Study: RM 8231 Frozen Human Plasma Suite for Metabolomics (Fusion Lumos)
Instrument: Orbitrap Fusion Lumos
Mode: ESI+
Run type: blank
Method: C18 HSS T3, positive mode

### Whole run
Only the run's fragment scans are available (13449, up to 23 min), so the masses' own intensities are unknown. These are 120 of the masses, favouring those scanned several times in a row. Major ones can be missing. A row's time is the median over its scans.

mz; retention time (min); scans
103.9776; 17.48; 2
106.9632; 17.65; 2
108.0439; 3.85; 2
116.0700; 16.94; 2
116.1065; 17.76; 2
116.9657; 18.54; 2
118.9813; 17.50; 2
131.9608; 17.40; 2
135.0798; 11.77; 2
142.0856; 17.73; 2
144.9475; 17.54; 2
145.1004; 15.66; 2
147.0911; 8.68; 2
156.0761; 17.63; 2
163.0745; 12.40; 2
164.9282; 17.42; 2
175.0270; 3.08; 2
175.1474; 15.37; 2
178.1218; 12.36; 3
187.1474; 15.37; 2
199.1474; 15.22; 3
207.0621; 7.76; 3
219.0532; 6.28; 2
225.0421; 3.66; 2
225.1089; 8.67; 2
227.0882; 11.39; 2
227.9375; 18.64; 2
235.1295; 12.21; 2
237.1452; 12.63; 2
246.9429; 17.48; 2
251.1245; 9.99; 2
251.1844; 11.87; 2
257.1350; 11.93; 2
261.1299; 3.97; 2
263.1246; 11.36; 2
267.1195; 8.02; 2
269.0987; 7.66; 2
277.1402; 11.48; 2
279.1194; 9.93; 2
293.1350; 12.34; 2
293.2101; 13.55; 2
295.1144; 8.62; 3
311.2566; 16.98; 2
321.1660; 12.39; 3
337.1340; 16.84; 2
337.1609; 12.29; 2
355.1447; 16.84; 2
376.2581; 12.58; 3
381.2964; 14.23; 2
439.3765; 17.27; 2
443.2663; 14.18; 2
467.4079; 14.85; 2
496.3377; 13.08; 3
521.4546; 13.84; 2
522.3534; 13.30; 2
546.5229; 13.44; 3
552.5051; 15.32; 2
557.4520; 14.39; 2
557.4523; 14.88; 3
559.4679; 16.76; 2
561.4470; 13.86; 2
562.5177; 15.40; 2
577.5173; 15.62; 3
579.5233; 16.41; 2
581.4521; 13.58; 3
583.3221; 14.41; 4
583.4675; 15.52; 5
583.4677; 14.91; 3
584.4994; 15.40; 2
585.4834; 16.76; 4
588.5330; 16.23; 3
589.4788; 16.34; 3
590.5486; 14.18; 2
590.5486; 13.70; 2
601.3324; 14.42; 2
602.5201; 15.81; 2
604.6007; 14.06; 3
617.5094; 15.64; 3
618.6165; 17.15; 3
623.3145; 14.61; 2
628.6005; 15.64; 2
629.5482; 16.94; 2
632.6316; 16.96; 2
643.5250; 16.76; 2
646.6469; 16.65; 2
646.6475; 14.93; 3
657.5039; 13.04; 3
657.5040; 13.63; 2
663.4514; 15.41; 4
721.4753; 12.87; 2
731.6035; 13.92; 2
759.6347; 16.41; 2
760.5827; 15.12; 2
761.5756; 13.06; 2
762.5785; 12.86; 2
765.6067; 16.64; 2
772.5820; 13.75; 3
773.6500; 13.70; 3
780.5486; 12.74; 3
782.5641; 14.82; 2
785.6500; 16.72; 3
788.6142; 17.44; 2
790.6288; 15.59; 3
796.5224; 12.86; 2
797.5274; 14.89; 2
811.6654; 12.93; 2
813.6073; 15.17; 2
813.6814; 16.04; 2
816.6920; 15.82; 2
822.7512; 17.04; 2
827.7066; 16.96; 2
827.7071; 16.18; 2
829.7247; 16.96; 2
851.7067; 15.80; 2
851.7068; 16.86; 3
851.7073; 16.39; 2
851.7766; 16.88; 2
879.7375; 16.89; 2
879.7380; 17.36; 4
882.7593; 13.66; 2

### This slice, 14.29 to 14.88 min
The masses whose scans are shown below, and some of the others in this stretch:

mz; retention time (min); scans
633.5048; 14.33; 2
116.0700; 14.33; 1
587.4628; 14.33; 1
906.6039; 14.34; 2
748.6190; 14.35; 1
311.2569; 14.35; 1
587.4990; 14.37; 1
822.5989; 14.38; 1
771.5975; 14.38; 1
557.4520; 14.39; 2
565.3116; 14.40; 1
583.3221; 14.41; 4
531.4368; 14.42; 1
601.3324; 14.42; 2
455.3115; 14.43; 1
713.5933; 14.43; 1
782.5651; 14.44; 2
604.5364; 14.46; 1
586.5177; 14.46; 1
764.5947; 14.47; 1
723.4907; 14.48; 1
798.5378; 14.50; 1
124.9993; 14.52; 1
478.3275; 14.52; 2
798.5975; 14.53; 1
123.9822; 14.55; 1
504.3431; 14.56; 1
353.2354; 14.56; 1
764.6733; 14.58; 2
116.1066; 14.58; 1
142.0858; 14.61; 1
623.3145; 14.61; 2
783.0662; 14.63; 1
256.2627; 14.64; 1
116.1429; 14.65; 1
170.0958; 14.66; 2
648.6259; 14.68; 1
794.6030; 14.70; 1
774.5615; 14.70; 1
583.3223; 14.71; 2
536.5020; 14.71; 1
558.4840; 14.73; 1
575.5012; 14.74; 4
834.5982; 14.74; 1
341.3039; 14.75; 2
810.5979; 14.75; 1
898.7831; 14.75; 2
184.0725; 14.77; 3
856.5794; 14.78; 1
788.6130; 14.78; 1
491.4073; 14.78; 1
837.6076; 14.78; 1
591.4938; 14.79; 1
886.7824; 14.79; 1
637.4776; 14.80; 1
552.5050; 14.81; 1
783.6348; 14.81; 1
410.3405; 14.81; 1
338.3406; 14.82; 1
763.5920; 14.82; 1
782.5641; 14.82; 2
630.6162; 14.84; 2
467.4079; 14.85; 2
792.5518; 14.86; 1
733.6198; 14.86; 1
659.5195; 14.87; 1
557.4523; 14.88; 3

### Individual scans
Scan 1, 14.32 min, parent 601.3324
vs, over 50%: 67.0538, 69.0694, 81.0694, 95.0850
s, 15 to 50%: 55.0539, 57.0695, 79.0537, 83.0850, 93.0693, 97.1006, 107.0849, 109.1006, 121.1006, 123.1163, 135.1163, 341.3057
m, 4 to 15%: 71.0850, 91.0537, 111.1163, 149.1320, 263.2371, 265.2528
Likely the lipid LPI 18:0 (C27H53O12P, [M+H]+). Confidence 0.88.
Peak formulas, by exact mass: 149.1320 C11H17+; 135.1163 C10H15+; 123.1163 C9H15+; 121.1006 C9H13+; 111.1163 C8H15+; 109.1006 C8H13+; 107.0849 C8H11+; 97.1006 C7H13+; 95.0850 C7H11+; 93.0693 C7H9+; 91.0537 C7H7+; 83.0850 C6H11+; 81.0694 C6H9+; 79.0537 C6H7+; 71.0850 C5H11+; 69.0694 C5H9+; 67.0538 C5H7+; 57.0695 C4H9+; 55.0539 C4H7+

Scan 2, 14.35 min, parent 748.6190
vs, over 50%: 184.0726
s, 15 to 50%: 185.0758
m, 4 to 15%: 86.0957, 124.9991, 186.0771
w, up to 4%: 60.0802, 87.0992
Level 3: PC O-34:0 | C42H86NO7P | [M+H]+.
Peak formulas, by exact mass: 184.0726 C5H15NO4P+; 124.9991 C2H6O4P+; 86.0957 C5H12N+

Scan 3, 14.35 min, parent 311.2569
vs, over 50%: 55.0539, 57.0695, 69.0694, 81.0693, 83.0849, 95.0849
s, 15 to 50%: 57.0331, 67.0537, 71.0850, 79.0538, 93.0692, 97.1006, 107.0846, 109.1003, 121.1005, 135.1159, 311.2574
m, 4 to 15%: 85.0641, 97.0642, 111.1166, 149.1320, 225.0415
Composition C19H35O3+; not identified further. Confidence 1.00.
Peak formulas, by exact mass: 311.2574 C19H35O3+ (precursor); 149.1320 C11H17+; 135.1159 C10H15+; 121.1005 C9H13+; 111.1166 C8H15+; 109.1003 C8H13+; 107.0846 C8H11+; 97.1006 C7H13+; 97.0642 C6H9O+; 95.0849 C7H11+; 93.0692 C7H9+; 85.0641 C5H9O+; 83.0849 C6H11+; 81.0693 C6H9+; 79.0538 C6H7+; 71.0850 C5H11+; 69.0694 C5H9+; 67.0537 C5H7+; 57.0695 C4H9+; 57.0331 C3H5O+; 55.0539 C4H7+

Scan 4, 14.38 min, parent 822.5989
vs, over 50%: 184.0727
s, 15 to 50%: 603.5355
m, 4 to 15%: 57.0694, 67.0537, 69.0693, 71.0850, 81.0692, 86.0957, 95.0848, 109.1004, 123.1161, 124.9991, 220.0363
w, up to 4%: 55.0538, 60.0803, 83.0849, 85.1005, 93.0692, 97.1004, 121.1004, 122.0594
Best ion formula, uncertain: C47H85NO8P+. Confidence 0.59.
Peak formulas, by exact mass: 184.0727 C5H15NO4P+; 124.9991 C2H6O4P+; 123.1161 C9H15+; 109.1004 C8H13+; 95.0848 C7H11+; 86.0957 C5H12N+; 81.0692 C6H9+; 71.0850 C5H11+; 69.0693 C5H9+; 67.0537 C5H7+; 57.0694 C4H9+

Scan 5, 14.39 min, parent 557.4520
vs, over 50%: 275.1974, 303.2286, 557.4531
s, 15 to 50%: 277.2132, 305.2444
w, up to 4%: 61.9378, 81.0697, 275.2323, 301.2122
Likely formula C34H62O4 ([M+Na]+, ion C34H62NaO4+). Confidence 0.98. Class: Fatty Acyls.
Candidates for C34H62O4 [M+Na]+, with the chance of each: FAHFA 18:2/16:0, CCCCCC=CCC=CCCCCCCCC(=O)OC(CCCCCCCC)CCCCCCC(=O)O (0.11); 9-[(9Z,12Z)-octadeca-9,12-dienoyl]oxyhexadecanoic acid, CCCCCC=CCC=CCCCCCCCC(=O)OC(CCCCCCC)CCCCCCCC(=O)O (0.08); 7-[(9Z,12Z)-octadeca-9,12-dienoyl]oxyhexadecanoic acid, CCCCCC=CCC=CCCCCCCCC(=O)OC(CCCCCCCCC)CCCCCC(=O)O (0.07); 10-[(9Z,12Z)-octadeca-9,12-dienoyl]oxyhexadecanoic acid, CCCCCC=CCC=CCCCCCCCC(=O)OC(CCCCCC)CCCCCCCCC(=O)O (0.06); not listed (0.68)
Peak formulas, by exact mass: 557.4531 C34H62NaO4+ (precursor); 305.2444 C20H33O2+; 303.2286 C20H31O2+; 277.2132 C18H29O2+

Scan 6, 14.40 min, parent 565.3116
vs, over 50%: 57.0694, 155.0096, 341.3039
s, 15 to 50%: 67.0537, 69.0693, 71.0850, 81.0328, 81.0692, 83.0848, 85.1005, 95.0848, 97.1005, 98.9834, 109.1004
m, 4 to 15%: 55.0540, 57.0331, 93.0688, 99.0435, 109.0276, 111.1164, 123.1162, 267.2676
Appears at about the same time as scan 1, and the two masses fit one molecule, C27H53O12P, as [M+H]+ there and [M+H-2H2O]+ here. Likely the lipid LPI 18:0 (C27H53O12P, [M+H-2H2O]+). Confidence 0.73.
Peak formulas, by exact mass: 155.0096 C3H8O5P+; 123.1162 C9H15+; 111.1164 C8H15+; 109.1004 C8H13+; 109.0276 C6H5O2+; 99.0435 C5H7O2+; 98.9834 H4O4P+; 97.1005 C7H13+; 95.0848 C7H11+; 93.0688 C7H9+; 85.1005 C6H13+; 83.0848 C6H11+; 81.0692 C6H9+; 81.0328 C5H5O+; 71.0850 C5H11+; 69.0693 C5H9+; 67.0537 C5H7+; 57.0694 C4H9+; 57.0331 C3H5O+; 55.0540 C4H7+

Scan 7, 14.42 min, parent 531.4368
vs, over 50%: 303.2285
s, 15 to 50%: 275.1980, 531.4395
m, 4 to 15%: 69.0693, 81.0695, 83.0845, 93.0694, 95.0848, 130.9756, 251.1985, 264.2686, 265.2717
Best ion formula, uncertain: C32H60NaO4+.

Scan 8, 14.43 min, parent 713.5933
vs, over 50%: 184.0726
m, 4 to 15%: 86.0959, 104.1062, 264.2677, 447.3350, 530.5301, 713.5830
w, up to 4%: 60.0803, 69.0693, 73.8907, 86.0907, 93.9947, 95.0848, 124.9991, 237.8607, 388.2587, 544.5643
Composition C41H82N2O5P+; not identified further. Confidence 0.94.
Peak formulas, by exact mass: 713.5830 C41H82N2O5P+ (precursor); 184.0726 C5H15NO4P+; 104.1062 C5H14NO+; 86.0959 C5H12N+

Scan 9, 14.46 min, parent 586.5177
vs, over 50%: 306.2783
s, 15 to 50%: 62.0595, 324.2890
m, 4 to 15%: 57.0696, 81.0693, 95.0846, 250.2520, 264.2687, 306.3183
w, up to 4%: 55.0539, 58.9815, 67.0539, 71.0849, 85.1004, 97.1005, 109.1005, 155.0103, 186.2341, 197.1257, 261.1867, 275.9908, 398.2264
Likely formula C38H67NO3 ([M+H]+, ion C38H68NO3+).

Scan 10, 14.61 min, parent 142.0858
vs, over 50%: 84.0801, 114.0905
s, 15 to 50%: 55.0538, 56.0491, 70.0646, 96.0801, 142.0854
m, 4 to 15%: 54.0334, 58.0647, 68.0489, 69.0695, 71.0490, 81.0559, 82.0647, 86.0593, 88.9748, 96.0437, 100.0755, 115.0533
Composition C7H12NO2+; not identified further. Confidence 1.00.
Peak formulas, by exact mass: 142.0854 C7H12NO2+ (precursor); 114.0905 C6H12NO+; 100.0755 C5H10NO+; 96.0801 C6H10N+; 96.0437 C5H6NO+; 86.0593 C4H8NO+; 84.0801 C5H10N+; 82.0647 C5H8N+; 71.0490 C4H7O+; 70.0646 C4H8N+; 69.0695 C5H9+; 68.0489 C4H6N+; 58.0647 C3H8N+; 56.0491 C3H6N+; 55.0538 C4H7+; 54.0334 C3H4N+

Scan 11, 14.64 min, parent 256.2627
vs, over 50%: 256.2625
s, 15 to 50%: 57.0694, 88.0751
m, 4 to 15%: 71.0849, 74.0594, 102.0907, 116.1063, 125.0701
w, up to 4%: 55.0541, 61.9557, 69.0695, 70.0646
Level 3: C16H33NO | [M+H]+ | Palmitamide or isomer | CCCCCCCCCCCCCCCC(N)=O The spectrum does not place double bonds or branches.
Peak formulas, by exact mass: 256.2625 C16H34NO+ (precursor); 116.1063 C6H14NO+; 102.0907 C5H12NO+; 88.0751 C4H10NO+; 74.0594 C3H8NO+; 71.0849 C5H11+; 69.0695 C5H9+; 57.0694 C4H9+; 55.0541 C4H7+

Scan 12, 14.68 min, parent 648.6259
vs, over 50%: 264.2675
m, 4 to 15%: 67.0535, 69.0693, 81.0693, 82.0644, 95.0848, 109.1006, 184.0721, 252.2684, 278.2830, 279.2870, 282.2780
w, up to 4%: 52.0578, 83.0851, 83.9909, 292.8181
Cer 18:1;O2/24:1, C42H81NO3, [M+H]+; ceramide by its class-specific fragments.
Peak formulas, by exact mass: 282.2780 C18H36NO+; 278.2830 C19H36N+; 264.2675 C18H34N+; 109.1006 C8H13+; 95.0848 C7H11+; 82.0644 C5H8N+; 81.0693 C6H9+; 69.0693 C5H9+; 67.0535 C5H7+

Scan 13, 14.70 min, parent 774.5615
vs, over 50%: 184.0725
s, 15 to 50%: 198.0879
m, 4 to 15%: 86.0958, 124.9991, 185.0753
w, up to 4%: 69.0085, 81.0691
Composition C42H81NO9P+; not identified further. Confidence 0.95. Class: Glycerophospholipids.
Peak formulas, by exact mass: 198.0879 C6H17NO4P+; 184.0725 C5H15NO4P+; 124.9991 C2H6O4P+; 86.0958 C5H12N+

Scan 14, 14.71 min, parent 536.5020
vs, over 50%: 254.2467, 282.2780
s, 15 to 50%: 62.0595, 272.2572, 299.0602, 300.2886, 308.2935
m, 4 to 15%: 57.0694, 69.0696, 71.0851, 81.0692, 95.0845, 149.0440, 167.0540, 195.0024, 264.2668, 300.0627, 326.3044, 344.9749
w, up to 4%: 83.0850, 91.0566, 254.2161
Composition C34H66NO3+; not identified further. Confidence 0.99.
Peak formulas, by exact mass: 308.2935 C20H38NO+; 282.2780 C18H36NO+; 272.2572 C16H34NO2+; 264.2668 C18H34N+; 254.2467 C16H32NO+; 95.0845 C7H11+; 81.0692 C6H9+; 71.0851 C5H11+; 69.0696 C5H9+; 62.0595 C2H8NO+; 57.0694 C4H9+

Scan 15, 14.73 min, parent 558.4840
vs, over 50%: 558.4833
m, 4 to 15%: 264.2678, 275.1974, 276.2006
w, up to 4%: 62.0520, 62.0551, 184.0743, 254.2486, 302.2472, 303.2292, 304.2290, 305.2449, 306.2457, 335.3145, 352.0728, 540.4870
Composition C34H65NNaO3+; not identified further. Another ion of the same compound would help confirm this.

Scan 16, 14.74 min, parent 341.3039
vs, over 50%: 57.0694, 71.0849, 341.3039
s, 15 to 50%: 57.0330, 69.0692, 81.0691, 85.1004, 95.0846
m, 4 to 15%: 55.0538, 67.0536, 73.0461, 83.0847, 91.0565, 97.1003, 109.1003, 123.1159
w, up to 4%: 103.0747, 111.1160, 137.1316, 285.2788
Composition C21H41O3+; not identified further. Confidence 1.00. Class: Glycerolipids.
Peak formulas, by exact mass: 341.3039 C21H41O3+ (precursor); 123.1159 C9H15+; 109.1003 C8H13+; 97.1003 C7H13+; 95.0846 C7H11+; 85.1004 C6H13+; 83.0847 C6H11+; 81.0691 C6H9+; 71.0849 C5H11+; 69.0692 C5H9+; 67.0536 C5H7+; 57.0694 C4H9+; 57.0330 C3H5O+; 55.0538 C4H7+

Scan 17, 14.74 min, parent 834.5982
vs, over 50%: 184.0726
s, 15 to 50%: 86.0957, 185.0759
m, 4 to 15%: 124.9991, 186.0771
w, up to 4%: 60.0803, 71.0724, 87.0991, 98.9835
[M+H]+ of PC 40:6, C48H84NO8P (rule-based lipid annotation).
Peak formulas, by exact mass: 184.0726 C5H15NO4P+; 124.9991 C2H6O4P+; 86.0957 C5H12N+

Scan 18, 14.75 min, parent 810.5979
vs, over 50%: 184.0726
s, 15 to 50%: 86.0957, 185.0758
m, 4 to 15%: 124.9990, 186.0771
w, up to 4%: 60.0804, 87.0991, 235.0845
Level 3: PC 38:4 | C46H84NO8P | [M+H]+.
Peak formulas, by exact mass: 184.0726 C5H15NO4P+; 124.9990 C2H6O4P+; 86.0957 C5H12N+

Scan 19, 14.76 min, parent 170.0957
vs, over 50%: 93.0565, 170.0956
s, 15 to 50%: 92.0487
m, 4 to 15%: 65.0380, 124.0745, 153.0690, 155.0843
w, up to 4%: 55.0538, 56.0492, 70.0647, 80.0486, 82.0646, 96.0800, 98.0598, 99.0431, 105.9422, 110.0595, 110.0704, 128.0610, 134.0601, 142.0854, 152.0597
Composition C12H12N+; not identified further. Confidence 1.00. Class: Benzene and substituted derivatives.
Peak formulas, by exact mass: 170.0956 C12H12N+ (precursor); 153.0690 C12H9+; 93.0565 C6H7N+•; 92.0487 C6H6N+; 70.0647 C4H8N+; 65.0380 C5H5+

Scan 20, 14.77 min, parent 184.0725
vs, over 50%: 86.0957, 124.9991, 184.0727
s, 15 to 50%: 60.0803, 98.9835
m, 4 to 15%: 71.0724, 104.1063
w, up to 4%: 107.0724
Composition C5H15NO4P+; not identified further. May be an in-source fragment. Confidence 1.00.
Peak formulas, by exact mass: 184.0727 C5H15NO4P+ (precursor); 124.9991 C2H6O4P+; 104.1063 C5H14NO+; 98.9835 H4O4P+; 86.0957 C5H12N+; 60.0803 C3H10N+

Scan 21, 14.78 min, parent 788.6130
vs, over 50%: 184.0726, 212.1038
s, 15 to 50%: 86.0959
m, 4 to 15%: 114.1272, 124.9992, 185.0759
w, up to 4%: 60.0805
[M+H]+ of PC 36:1, C44H86NO8P (rule-based lipid annotation). Only the total of carbons and double bonds is known.
Peak formulas, by exact mass: 212.1038 C7H19NO4P+; 184.0726 C5H15NO4P+; 124.9992 C2H6O4P+; 114.1272 C7H16N+; 86.0959 C5H12N+

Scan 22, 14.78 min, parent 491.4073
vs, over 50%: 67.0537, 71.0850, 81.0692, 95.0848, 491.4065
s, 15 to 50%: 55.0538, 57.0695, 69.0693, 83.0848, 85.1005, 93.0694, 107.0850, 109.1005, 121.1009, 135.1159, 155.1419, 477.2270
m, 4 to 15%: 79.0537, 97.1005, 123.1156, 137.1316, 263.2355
Composition C31H55O4+; not identified further. Confidence 1.00.
Peak formulas, by exact mass: 491.4065 C31H55O4+ (precursor); 263.2355 C18H31O+; 155.1419 C10H19O+; 137.1316 C10H17+; 135.1159 C10H15+; 123.1156 C9H15+; 121.1009 C9H13+; 109.1005 C8H13+; 107.0850 C8H11+; 97.1005 C7H13+; 95.0848 C7H11+; 93.0694 C7H9+; 85.1005 C6H13+; 83.0848 C6H11+; 81.0692 C6H9+; 79.0537 C6H7+; 71.0850 C5H11+; 69.0693 C5H9+; 67.0537 C5H7+; 57.0695 C4H9+; 55.0538 C4H7+

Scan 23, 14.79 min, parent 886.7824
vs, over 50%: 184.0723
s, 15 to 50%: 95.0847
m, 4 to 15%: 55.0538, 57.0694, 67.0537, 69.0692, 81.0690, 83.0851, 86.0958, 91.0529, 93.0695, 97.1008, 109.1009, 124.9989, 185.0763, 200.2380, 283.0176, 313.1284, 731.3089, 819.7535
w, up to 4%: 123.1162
Fragments with one fitting formula: 109.1009 C8H13+, 95.0847 C7H11+, 93.0695 C7H9+, 86.0958 C5H12N+, 83.0851 C6H11+, 81.0690 C6H9+, 69.0692 C5H9+, 67.0537 C5H7+, 57.0694 C4H9+, 55.0538 C4H7+. No formula scored well. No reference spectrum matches.

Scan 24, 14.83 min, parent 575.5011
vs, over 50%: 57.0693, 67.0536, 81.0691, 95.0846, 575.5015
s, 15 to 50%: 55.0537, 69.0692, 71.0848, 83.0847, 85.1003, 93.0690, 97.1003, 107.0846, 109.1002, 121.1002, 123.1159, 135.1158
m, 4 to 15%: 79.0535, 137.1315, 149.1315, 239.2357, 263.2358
Composition C37H67O4+; not identified further. Confidence 1.00. Class: Glycerolipids.
Peak formulas, by exact mass: 575.5015 C37H67O4+ (precursor); 263.2358 C18H31O+; 239.2357 C16H31O+; 149.1315 C11H17+; 137.1315 C10H17+; 135.1158 C10H15+; 123.1159 C9H15+; 121.1002 C9H13+; 109.1002 C8H13+; 107.0846 C8H11+; 97.1003 C7H13+; 95.0846 C7H11+; 93.0690 C7H9+; 85.1003 C6H13+; 83.0847 C6H11+; 81.0691 C6H9+; 79.0535 C6H7+; 71.0848 C5H11+; 69.0692 C5H9+; 67.0536 C5H7+; 57.0693 C4H9+; 55.0537 C4H7+

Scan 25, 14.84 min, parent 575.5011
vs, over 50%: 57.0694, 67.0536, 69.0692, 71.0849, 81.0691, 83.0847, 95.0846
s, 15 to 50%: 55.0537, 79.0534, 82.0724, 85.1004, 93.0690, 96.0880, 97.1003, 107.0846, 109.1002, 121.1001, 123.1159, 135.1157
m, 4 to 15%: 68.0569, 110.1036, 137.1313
Composition C37H67O4+; not identified further. Confidence 1.00. Class: Glycerolipids.
Peak formulas, by exact mass: 137.1313 C10H17+; 135.1157 C10H15+; 123.1159 C9H15+; 121.1001 C9H13+; 109.1002 C8H13+; 107.0846 C8H11+; 97.1003 C7H13+; 95.0846 C7H11+; 93.0690 C7H9+; 85.1004 C6H13+; 83.0847 C6H11+; 81.0691 C6H9+; 79.0534 C6H7+; 71.0849 C5H11+; 69.0692 C5H9+; 67.0536 C5H7+; 57.0694 C4H9+; 55.0537 C4H7+

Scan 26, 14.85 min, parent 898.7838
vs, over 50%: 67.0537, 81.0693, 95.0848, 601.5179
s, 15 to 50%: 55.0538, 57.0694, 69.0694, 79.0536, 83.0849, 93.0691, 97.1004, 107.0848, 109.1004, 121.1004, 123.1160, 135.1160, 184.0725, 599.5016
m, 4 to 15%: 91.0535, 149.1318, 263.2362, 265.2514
Level 3: TG 54:5 | C57H100O6 | [M+NH4]+.
Peak formulas, by exact mass: 265.2514 C18H33O+; 149.1318 C11H17+; 135.1160 C10H15+; 123.1160 C9H15+; 121.1004 C9H13+; 109.1004 C8H13+; 107.0848 C8H11+; 97.1004 C7H13+; 95.0848 C7H11+; 93.0691 C7H9+; 91.0535 C7H7+; 83.0849 C6H11+; 81.0693 C6H9+; 79.0536 C6H7+; 69.0694 C5H9+; 67.0537 C5H7+; 57.0694 C4H9+; 55.0538 C4H7+

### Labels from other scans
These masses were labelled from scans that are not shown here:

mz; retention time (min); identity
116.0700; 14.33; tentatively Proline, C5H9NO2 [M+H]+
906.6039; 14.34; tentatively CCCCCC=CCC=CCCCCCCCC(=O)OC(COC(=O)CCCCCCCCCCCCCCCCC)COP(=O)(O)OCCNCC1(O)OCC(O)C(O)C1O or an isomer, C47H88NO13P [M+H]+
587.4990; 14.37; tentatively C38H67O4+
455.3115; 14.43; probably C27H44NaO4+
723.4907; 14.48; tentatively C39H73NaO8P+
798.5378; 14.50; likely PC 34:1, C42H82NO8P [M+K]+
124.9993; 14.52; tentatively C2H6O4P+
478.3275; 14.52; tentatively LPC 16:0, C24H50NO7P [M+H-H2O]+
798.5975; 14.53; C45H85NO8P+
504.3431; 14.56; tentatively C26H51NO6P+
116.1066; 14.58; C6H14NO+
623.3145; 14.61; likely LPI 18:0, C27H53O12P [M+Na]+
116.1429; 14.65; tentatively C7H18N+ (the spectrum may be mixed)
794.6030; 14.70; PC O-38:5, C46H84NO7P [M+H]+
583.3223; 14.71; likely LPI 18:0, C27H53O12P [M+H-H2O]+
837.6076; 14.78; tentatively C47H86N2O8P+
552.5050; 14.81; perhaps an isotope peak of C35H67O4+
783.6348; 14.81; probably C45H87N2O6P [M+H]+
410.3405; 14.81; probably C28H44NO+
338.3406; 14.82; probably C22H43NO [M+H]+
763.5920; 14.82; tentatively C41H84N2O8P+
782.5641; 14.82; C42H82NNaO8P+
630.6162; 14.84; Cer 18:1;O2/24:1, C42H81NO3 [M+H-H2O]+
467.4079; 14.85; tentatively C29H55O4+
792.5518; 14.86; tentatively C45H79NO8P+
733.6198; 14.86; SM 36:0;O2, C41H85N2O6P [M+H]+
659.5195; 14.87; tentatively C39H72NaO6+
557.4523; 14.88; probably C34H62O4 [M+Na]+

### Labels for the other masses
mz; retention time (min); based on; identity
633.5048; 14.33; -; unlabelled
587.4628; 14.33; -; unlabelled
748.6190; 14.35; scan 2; PC O-34:0, C42H86NO7P [M+H]+
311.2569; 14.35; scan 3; C19H35O3+
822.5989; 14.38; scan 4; tentatively C47H85NO8P+
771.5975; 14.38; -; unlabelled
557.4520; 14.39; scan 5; probably C34H62O4 [M+Na]+
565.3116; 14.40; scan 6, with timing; probably [M+H-2H2O]+ of the molecule that gives 601.3324 (likely LPI 18:0)
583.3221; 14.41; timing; probably [M+H-H2O]+ of the molecule that gives 601.3324 (likely LPI 18:0)
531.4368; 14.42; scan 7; tentatively C32H60NaO4+
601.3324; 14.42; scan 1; likely LPI 18:0, C27H53O12P [M+H]+
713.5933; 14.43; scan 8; C41H82N2O5P+
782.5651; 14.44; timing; probably [M+Na]+ of the molecule that gives 798.5378 (likely PC 34:1)
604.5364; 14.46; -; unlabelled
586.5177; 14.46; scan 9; probably C38H67NO3 [M+H]+
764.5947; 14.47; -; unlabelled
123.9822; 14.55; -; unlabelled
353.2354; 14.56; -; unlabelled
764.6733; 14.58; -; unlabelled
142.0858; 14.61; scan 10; C7H12NO2+
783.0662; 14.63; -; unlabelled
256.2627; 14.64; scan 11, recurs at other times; tentatively Palmitamide or an isomer, C16H33NO [M+H]+, usually a lab contaminant (perhaps background, or a peak's tail)
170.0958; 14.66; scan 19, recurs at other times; C12H12N+ (perhaps background, or a peak's tail)
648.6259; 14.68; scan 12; Cer 18:1;O2/24:1, C42H81NO3 [M+H]+
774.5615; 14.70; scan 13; C42H81NO9P+
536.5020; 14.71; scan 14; C34H66NO3+
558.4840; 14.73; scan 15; probably C34H65NNaO3+
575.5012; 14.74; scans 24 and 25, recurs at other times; C37H67O4+ (perhaps background, or a peak's tail)
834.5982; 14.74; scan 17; PC 40:6, C48H84NO8P [M+H]+
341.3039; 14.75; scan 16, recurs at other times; C21H41O3+ (perhaps background, or a peak's tail)
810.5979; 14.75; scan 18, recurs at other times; PC 38:4, C46H84NO8P [M+H]+ (perhaps background, or a peak's tail)
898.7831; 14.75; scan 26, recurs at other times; TG 54:5, C57H100O6 [M+NH4]+ (perhaps background, or a peak's tail)
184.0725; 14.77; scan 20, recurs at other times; C5H15NO4P+ (perhaps background, or a peak's tail)
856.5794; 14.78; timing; probably [M+Na]+ of the molecule that gives 834.5982 (PC 40:6)
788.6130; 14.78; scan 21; PC 36:1, C44H86NO8P [M+H]+
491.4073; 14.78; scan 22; C31H55O4+
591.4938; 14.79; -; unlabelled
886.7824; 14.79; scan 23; unlabelled
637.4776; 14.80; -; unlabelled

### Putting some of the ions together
- At 14.42 min, 3 masses probably come from one molecule, likely LPI 18:0 (C27H53O12P): 601.3324 [M+H]+, 583.3221 [M+H-H2O]+ and 565.3116 [M+H-2H2O]+.
- At 14.50 min, 2 masses probably come from one molecule, likely PC 34:1 (C42H82NO8P): 798.5378 [M+K]+ and 782.5651 [M+Na]+.
- At 14.74 min, 2 masses probably come from one molecule, PC 40:6 (C48H84NO8P): 834.5982 [M+H]+ and 856.5794 [M+Na]+.